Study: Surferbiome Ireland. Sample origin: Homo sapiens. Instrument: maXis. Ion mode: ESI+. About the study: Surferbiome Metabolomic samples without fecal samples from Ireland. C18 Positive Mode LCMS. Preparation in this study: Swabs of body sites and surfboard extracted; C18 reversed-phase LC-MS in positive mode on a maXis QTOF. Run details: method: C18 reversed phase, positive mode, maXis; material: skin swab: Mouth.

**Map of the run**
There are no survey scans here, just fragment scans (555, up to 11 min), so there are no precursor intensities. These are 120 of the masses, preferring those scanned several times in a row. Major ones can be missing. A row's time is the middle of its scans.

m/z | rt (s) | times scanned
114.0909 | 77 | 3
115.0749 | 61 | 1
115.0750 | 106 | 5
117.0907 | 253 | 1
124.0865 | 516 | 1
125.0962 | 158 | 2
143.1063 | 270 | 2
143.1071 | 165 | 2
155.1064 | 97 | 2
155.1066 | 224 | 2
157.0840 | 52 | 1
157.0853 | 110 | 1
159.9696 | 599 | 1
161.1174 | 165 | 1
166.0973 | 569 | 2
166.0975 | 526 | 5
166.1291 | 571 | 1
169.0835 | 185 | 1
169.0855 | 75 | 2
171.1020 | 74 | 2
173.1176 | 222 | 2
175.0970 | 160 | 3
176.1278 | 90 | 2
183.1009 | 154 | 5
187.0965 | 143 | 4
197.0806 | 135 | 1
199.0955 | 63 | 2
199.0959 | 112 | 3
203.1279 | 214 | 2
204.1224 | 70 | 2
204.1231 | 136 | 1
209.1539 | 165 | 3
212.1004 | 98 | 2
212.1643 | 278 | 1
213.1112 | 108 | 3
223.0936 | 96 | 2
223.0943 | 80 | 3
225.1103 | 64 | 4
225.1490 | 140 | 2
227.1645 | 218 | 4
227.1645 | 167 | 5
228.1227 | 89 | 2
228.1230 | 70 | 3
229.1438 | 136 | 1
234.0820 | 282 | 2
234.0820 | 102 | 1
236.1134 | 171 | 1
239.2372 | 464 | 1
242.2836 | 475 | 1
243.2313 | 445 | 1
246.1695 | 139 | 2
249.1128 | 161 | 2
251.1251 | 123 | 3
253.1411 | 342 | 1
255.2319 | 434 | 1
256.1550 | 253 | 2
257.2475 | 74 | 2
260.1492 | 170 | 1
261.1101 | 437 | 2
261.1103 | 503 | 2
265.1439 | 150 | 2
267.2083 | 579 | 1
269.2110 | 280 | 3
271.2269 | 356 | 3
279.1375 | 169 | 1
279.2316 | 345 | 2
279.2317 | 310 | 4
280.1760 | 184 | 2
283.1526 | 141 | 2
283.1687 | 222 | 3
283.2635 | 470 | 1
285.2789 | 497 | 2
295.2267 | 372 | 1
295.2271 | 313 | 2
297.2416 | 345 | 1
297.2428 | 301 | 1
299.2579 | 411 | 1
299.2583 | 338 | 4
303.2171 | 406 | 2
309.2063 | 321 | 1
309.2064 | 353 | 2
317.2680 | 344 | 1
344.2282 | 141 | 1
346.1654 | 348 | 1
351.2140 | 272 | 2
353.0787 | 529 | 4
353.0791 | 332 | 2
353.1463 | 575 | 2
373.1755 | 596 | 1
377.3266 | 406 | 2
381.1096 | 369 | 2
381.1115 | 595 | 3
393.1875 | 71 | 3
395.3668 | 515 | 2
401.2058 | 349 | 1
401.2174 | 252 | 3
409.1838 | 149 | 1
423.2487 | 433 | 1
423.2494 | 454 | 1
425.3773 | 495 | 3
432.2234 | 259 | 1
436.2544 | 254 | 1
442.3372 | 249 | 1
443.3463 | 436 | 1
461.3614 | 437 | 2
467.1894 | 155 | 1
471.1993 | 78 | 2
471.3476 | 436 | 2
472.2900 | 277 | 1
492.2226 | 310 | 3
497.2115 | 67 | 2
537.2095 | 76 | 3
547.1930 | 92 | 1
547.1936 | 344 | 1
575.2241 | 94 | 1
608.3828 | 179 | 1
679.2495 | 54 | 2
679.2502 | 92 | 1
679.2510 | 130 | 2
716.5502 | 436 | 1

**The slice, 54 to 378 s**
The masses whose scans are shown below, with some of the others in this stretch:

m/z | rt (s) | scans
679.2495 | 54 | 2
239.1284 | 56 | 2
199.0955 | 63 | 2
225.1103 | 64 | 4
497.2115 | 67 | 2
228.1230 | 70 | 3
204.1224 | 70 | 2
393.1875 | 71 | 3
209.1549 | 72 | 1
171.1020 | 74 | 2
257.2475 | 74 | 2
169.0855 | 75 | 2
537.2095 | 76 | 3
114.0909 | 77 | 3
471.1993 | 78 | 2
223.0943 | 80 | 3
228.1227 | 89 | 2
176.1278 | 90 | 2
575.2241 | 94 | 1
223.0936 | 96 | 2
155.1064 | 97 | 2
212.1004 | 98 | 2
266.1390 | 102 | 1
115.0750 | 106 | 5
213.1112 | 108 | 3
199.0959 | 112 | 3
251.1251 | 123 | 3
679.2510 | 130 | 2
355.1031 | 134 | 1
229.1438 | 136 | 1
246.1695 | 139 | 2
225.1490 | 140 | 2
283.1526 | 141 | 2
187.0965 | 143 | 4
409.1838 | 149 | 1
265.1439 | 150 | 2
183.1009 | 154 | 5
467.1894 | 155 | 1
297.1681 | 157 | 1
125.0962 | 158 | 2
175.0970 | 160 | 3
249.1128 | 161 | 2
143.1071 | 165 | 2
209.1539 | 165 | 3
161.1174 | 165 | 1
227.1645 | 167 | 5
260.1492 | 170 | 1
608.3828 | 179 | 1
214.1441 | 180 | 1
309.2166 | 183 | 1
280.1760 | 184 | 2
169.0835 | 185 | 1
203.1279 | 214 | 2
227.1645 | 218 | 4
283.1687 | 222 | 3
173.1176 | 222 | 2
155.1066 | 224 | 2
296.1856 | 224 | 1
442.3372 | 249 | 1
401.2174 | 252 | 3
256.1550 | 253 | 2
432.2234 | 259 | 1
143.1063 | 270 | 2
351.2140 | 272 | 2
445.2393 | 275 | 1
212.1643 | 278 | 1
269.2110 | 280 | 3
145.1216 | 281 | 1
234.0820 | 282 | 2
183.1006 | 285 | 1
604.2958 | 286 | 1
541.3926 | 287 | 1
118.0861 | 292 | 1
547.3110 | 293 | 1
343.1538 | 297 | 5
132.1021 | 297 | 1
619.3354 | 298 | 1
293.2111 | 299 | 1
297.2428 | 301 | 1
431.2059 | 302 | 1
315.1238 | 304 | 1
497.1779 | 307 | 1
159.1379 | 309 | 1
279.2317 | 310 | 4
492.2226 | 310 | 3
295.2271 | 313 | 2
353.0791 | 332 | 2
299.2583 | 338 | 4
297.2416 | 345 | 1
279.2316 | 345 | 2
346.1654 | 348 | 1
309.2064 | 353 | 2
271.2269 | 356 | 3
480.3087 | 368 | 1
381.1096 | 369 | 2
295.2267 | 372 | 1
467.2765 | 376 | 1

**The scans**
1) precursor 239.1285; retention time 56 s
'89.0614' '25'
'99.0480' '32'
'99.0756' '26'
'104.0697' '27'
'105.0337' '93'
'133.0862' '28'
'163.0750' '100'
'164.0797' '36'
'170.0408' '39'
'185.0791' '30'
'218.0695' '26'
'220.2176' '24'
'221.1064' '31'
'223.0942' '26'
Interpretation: Best ion formula, uncertain: C13H19O4+. Much of the strong signal is not assigned to this ion.

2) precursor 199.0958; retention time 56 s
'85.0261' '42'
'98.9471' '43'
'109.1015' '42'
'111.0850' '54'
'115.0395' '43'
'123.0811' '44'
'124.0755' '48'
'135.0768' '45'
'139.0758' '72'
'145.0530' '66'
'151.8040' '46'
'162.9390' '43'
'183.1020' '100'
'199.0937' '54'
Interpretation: Low-mass fragments fit 123.0811 C8H11O+, 115.0395 C5H7O3+, 109.1015 C8H13+. No confident formula. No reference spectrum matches.

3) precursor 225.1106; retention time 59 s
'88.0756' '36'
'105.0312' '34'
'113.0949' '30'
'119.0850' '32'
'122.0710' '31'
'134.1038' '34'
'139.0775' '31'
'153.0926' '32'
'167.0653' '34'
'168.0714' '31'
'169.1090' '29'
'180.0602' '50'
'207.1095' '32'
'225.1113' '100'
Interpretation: Best ion formula, uncertain: C10H18NaO4+. A better scan would help confirm this. Much of the strong signal is not assigned to this ion.

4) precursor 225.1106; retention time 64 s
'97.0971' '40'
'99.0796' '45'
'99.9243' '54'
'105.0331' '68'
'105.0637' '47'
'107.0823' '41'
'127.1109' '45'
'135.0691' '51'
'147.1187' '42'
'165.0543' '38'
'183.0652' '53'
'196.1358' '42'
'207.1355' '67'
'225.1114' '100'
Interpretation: Best ion formula, uncertain: C10H18NaO4+. A better scan would help confirm this. Much of the strong signal is not assigned to this ion.

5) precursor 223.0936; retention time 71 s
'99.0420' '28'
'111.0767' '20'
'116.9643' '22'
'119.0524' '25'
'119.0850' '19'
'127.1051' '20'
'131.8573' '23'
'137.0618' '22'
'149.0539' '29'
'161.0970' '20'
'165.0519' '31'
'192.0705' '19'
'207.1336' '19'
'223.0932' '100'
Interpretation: Best ion formula, uncertain: C10H16NaO4+. Another ion of the same compound would help confirm this. Much of the strong signal is not assigned to this ion.

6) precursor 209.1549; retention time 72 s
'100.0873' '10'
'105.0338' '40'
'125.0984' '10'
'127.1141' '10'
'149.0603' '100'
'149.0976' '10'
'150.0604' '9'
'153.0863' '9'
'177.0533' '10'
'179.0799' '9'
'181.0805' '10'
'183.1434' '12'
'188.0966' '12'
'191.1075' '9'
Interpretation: Best ion formula, uncertain: C13H21O2+. Much of the strong signal is not assigned to this ion.

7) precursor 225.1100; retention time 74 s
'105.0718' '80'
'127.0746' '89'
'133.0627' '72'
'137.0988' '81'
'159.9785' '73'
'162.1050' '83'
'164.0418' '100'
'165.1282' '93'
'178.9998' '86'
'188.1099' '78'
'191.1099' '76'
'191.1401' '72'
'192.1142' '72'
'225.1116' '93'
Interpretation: No confident formula. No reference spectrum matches.

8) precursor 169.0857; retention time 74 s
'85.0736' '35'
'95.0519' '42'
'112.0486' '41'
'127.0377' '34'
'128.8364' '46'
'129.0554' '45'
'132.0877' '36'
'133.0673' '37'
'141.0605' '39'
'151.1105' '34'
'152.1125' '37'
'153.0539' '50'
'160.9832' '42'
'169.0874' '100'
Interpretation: Precursor loses C3H6 to 127.0377. Best ion formula, uncertain: C9H13O3+.

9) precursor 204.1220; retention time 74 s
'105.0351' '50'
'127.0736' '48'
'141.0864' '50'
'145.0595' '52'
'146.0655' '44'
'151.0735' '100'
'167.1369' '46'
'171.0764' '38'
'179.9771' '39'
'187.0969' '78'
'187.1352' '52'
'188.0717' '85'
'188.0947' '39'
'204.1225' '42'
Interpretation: Composition C9H18NO4+; not identified further. A better scan would help confirm this. Much of the strong signal is not assigned to this ion.

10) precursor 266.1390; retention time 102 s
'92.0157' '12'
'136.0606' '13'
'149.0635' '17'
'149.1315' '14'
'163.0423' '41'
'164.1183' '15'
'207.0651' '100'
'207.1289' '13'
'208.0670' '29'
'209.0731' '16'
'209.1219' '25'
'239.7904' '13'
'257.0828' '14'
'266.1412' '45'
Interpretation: Precursor loses C3H9N to 207.0651. Assigned product ions: 207.0651 C11H11O4+, 149.1315 C11H17+, 136.0606 C4H10NO4+. Best ion formula, uncertain: C14H20NO4+.

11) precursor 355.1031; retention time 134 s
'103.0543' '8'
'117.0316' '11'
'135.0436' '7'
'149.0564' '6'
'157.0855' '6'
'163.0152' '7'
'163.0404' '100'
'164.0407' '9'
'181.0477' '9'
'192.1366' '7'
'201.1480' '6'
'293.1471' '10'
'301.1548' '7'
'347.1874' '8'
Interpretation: Composition C16H19O9+; not identified further.

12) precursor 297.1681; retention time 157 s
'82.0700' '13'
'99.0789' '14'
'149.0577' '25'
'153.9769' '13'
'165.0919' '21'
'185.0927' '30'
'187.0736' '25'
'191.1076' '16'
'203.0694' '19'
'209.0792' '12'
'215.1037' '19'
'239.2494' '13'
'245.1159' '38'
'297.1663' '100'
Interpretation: No confident formula. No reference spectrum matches.

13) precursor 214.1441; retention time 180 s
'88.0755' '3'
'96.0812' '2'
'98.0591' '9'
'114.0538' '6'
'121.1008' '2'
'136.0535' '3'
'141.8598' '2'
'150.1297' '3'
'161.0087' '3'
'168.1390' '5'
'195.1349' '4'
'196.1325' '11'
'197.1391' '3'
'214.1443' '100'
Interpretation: Precursor loses H2O to 196.1325, CH2O2 to 168.1390. Assigned product ions: 196.1325 C11H18NO2+, 98.0591 C5H8NO+. Composition C11H20NO3+; not identified further.

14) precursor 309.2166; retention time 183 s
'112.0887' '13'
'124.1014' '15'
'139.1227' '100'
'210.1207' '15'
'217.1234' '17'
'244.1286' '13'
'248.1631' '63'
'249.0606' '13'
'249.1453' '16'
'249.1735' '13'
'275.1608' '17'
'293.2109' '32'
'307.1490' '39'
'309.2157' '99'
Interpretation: Low-mass fragments fit 139.1227 C8H15N2+. No confident formula. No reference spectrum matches.

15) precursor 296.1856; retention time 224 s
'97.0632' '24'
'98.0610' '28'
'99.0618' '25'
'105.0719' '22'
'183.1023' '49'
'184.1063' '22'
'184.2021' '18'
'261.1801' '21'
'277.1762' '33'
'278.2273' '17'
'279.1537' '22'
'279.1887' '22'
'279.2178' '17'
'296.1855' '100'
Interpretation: Likely formula C16H25NO4 ([M+H]+, ion C16H26NO4+). Much of the strong signal is not assigned to this ion.

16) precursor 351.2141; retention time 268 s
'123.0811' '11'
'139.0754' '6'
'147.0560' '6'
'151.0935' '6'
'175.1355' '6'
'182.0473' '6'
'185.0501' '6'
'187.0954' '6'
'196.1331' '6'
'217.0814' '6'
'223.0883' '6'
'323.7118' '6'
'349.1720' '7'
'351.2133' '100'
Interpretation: Best ion formula, uncertain: C18H32NaO5+. Another ion of the same compound would help confirm this.

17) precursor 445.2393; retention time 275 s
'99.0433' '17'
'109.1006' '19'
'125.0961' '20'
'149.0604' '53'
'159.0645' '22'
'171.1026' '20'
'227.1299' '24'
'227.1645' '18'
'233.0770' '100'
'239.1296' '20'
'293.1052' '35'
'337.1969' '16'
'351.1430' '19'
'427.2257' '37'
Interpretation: Low-mass fragments fit 109.1006 C8H13+. No confident formula. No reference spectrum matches.

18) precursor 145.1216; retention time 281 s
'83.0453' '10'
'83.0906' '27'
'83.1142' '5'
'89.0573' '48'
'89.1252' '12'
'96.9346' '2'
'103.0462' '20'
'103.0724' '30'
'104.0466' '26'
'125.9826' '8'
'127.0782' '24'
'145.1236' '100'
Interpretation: Best ion formula, uncertain: C8H17O2+. A better scan would help confirm this.

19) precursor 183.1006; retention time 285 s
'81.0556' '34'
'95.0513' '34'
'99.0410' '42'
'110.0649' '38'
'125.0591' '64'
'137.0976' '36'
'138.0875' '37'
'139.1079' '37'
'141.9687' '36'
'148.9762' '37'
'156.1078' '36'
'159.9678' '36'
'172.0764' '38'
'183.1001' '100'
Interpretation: No confident formula. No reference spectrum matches.

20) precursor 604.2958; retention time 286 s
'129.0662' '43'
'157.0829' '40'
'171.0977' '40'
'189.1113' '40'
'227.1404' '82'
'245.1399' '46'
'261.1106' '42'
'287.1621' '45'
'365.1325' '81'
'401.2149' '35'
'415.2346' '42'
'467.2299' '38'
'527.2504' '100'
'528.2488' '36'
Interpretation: Precursor loses C8H13NO5 to 401.2149. Best ion formula, uncertain: C28H46NO13+. Another ion of the same compound would help confirm this.

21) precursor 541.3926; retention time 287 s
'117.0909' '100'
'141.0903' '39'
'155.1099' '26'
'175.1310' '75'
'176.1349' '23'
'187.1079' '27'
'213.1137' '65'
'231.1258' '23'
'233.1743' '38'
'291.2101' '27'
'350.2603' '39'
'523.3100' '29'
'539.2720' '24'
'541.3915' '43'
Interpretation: No confident formula. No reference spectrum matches.

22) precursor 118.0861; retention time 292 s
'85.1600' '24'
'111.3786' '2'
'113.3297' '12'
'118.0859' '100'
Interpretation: Best ion formula, uncertain: C5H12NO2+. A better scan would help confirm this.

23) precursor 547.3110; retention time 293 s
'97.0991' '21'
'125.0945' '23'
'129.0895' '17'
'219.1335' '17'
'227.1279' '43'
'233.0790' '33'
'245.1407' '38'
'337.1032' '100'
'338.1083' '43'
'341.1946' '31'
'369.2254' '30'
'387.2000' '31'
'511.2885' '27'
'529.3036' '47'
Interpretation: Precursor loses 2 H2O to 511.2885. No confident formula. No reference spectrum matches.

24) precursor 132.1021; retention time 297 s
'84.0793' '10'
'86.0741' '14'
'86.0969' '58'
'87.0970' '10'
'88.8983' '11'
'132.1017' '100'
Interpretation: Precursor loses CH2O2 to 86.0969. Tentatively Leucine, CC(C)CC(N)C(=O)O or a related isomer (C6H13NO2, [M+H]+). Class: Carboxylic acids and derivatives. A better scan would help confirm this.

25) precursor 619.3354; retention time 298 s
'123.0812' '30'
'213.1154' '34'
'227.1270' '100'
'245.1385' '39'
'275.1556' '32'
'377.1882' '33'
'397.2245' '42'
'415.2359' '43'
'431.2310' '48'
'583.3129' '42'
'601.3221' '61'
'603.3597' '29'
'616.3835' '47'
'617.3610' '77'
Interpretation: Precursor loses H2O to 601.3221, 2 H2O to 583.3129. Low-mass fragments fit 123.0812 C8H11O+. No confident formula. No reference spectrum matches.

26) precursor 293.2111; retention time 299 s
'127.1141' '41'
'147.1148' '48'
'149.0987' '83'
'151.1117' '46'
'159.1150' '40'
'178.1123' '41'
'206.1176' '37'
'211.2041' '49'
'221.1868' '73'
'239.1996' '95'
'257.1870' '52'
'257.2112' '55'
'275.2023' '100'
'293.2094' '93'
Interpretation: Best ion formula, uncertain: C18H29O3+. Much of the strong signal is not assigned to this ion.

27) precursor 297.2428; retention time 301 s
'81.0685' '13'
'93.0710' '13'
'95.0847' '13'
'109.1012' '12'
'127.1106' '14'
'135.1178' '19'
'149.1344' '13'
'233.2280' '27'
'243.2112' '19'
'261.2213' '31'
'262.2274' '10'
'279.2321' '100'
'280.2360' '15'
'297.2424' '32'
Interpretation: Precursor loses H2O to 279.2321, 2 H2O to 261.2213, 3 H2O to 243.2112. Composition C18H33O3+; not identified further. A better scan would help confirm this.

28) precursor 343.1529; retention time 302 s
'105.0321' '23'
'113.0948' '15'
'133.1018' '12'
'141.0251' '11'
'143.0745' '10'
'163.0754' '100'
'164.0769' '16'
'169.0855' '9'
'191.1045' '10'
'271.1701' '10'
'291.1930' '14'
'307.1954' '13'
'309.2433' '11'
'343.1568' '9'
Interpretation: Tentatively Di(propylene glycol) dibenzoate, CC(COCC(C)OC(=O)c1ccccc1)OC(=O)c1ccccc1 or a related isomer (C20H22O5, [M+H]+).
Candidates for C20H22O5 [M+H]+, with the chance of each: 0.31 Di(propylene glycol) dibenzoate, CC(COCC(C)OC(=O)c1ccccc1)OC(=O)c1ccccc1 | 0.69 other

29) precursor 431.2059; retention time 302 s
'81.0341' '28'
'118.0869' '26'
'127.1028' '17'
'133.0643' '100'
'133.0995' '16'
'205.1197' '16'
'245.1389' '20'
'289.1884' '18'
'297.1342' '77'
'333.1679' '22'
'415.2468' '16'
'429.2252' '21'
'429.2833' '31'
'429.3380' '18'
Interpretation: Best ion formula, uncertain: C24H31O7+. A better scan would help confirm this.

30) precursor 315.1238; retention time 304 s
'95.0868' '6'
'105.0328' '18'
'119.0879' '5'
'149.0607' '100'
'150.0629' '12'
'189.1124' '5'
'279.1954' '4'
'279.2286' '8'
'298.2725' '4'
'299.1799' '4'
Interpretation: Likely formula C18H18O5 ([M+H]+, ion C18H19O5+).
Candidates for C18H18O5 [M+H]+, with the chance of each: 0.30 Diethylene glycol dibenzoate, O=C(OCCOCCOC(=O)c1ccccc1)c1ccccc1 | 0.70 other

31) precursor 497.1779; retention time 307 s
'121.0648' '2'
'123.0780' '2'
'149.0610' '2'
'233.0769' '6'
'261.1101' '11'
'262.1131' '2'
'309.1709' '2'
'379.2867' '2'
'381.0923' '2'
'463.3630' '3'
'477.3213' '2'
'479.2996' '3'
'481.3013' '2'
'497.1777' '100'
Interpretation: Best ion formula, uncertain: C25H30NaO9+. Another ion of the same compound would help confirm this.

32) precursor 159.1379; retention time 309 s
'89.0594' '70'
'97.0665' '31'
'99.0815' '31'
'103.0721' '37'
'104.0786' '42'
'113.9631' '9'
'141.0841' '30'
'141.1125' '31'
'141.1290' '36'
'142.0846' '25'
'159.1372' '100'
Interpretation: Likely formula C9H18O2 ([M+H]+, ion C9H19O2+).

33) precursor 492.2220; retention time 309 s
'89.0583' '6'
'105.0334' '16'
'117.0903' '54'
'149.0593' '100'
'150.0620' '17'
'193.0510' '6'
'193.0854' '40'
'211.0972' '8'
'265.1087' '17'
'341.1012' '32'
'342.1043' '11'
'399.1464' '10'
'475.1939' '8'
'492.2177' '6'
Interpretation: No confident formula. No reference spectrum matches.

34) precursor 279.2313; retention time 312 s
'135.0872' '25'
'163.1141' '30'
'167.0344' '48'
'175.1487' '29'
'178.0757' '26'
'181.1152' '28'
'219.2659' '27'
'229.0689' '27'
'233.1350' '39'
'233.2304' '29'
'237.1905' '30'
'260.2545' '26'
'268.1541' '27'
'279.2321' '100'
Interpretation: Best ion formula, uncertain: C18H31O2+. A better scan would help confirm this. Much of the strong signal is not assigned to this ion.

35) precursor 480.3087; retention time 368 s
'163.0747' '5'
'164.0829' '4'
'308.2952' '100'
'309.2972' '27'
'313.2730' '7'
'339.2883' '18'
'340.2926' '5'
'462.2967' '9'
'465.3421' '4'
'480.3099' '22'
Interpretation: Precursor loses C2H8NO4P to 339.2883. Probably LPE 18:1, C23H46NO7P, as [M+H]+.

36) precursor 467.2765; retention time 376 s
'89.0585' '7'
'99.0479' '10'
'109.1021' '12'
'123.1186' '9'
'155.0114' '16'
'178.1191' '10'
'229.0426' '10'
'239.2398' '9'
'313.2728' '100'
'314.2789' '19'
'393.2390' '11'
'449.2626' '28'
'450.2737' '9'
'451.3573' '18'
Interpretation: Low-mass fragments fit 109.1021 C8H13+. No confident formula. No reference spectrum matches.

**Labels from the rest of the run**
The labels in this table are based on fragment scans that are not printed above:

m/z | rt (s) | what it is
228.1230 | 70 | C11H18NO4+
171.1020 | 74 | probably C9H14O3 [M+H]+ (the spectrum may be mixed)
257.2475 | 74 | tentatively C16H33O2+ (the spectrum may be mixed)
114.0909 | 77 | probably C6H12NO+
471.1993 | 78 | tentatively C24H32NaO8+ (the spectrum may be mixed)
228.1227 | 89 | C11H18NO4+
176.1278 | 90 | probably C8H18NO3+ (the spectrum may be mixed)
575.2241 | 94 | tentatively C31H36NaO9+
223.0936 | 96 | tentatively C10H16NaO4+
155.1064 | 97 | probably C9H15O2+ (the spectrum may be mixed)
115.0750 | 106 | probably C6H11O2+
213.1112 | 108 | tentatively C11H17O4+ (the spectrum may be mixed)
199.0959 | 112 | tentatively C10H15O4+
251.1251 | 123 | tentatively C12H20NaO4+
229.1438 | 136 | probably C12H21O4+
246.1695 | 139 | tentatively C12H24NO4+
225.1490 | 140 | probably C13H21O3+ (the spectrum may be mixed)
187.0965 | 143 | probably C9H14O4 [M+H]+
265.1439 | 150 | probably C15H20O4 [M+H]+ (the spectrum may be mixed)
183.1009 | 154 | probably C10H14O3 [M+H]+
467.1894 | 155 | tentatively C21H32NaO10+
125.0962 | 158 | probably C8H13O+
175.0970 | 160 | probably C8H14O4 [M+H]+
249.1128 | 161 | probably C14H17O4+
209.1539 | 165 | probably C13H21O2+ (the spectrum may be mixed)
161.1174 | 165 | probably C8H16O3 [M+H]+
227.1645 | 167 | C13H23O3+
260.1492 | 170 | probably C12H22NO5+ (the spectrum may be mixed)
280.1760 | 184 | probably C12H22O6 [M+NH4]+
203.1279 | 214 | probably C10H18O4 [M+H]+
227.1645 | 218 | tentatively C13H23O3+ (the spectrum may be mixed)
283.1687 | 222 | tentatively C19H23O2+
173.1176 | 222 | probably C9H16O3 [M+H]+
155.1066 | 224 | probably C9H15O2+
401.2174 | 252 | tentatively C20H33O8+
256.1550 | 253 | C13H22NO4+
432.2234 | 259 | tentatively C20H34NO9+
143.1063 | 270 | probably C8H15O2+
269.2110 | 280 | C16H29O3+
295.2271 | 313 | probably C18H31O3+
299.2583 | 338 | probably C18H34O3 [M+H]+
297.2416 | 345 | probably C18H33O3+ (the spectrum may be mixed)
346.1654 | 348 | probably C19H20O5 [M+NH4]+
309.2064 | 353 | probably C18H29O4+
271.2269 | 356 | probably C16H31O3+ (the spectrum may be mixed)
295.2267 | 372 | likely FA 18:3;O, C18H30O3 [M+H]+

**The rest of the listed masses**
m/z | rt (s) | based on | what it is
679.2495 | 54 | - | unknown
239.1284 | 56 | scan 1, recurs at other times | tentatively C13H19O4+ (the spectrum may be mixed) (perhaps background, or a peak's tail)
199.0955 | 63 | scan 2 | unknown
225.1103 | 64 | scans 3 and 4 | tentatively C10H18NaO4+ (the spectrum may be mixed)
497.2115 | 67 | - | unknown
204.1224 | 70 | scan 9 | probably C9H18NO4+ (the spectrum may be mixed)
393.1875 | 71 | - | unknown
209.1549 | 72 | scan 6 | tentatively C13H21O2+ (the spectrum may be mixed)
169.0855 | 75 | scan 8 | tentatively C9H13O3+
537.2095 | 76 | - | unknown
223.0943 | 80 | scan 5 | tentatively C10H16NaO4+ (the spectrum may be mixed)
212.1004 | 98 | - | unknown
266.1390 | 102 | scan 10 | tentatively C14H20NO4+
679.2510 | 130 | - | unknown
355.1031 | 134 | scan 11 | probably C16H19O9+
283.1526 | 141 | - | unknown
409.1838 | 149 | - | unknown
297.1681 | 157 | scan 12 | unknown
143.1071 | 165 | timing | probably [M+H-H2O]+ of the molecule that gives 161.1174 (C8H16O3)
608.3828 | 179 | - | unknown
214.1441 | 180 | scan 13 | probably C11H20NO3+
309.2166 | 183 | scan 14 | unknown
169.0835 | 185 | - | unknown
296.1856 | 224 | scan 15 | probably C16H25NO4 [M+H]+ (the spectrum may be mixed)
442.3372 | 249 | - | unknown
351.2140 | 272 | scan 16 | tentatively C18H32NaO5+
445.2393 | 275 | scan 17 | unknown
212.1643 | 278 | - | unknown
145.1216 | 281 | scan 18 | tentatively C8H17O2+
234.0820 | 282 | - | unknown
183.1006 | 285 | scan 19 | unknown
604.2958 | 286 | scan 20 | tentatively C28H46NO13+
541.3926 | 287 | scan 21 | unknown
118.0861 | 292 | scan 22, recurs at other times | tentatively C5H12NO2+ (perhaps background, or a peak's tail)
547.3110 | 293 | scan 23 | unknown
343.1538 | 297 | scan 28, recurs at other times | tentatively Di(propylene glycol) dibenzoate or an isomer, C20H22O5 [M+H]+, usually a lab contaminant (perhaps background, or a peak's tail)
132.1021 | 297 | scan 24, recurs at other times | tentatively Leucine or an isomer, C6H13NO2 [M+H]+ (perhaps background, or a peak's tail)
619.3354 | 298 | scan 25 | unknown
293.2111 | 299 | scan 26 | tentatively C18H29O3+ (the spectrum may be mixed)
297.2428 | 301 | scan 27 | probably C18H33O3+
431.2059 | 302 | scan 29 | tentatively C24H31O7+
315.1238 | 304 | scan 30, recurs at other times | probably C18H18O5 [M+H]+ (perhaps background, or a peak's tail)
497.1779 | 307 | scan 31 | tentatively C25H30NaO9+
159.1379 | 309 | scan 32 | probably C9H18O2 [M+H]+
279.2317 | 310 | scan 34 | tentatively C18H31O2+ (the spectrum may be mixed)
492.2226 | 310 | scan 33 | unknown
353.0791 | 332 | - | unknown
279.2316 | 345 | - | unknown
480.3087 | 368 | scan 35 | likely LPE 18:1, C23H46NO7P [M+H]+
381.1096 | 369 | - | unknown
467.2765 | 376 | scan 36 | unknown

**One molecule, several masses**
- At 165 s, 2 masses probably come from one molecule, C8H16O3: 161.1174 [M+H]+ and 143.1071 [M+H-H2O]+.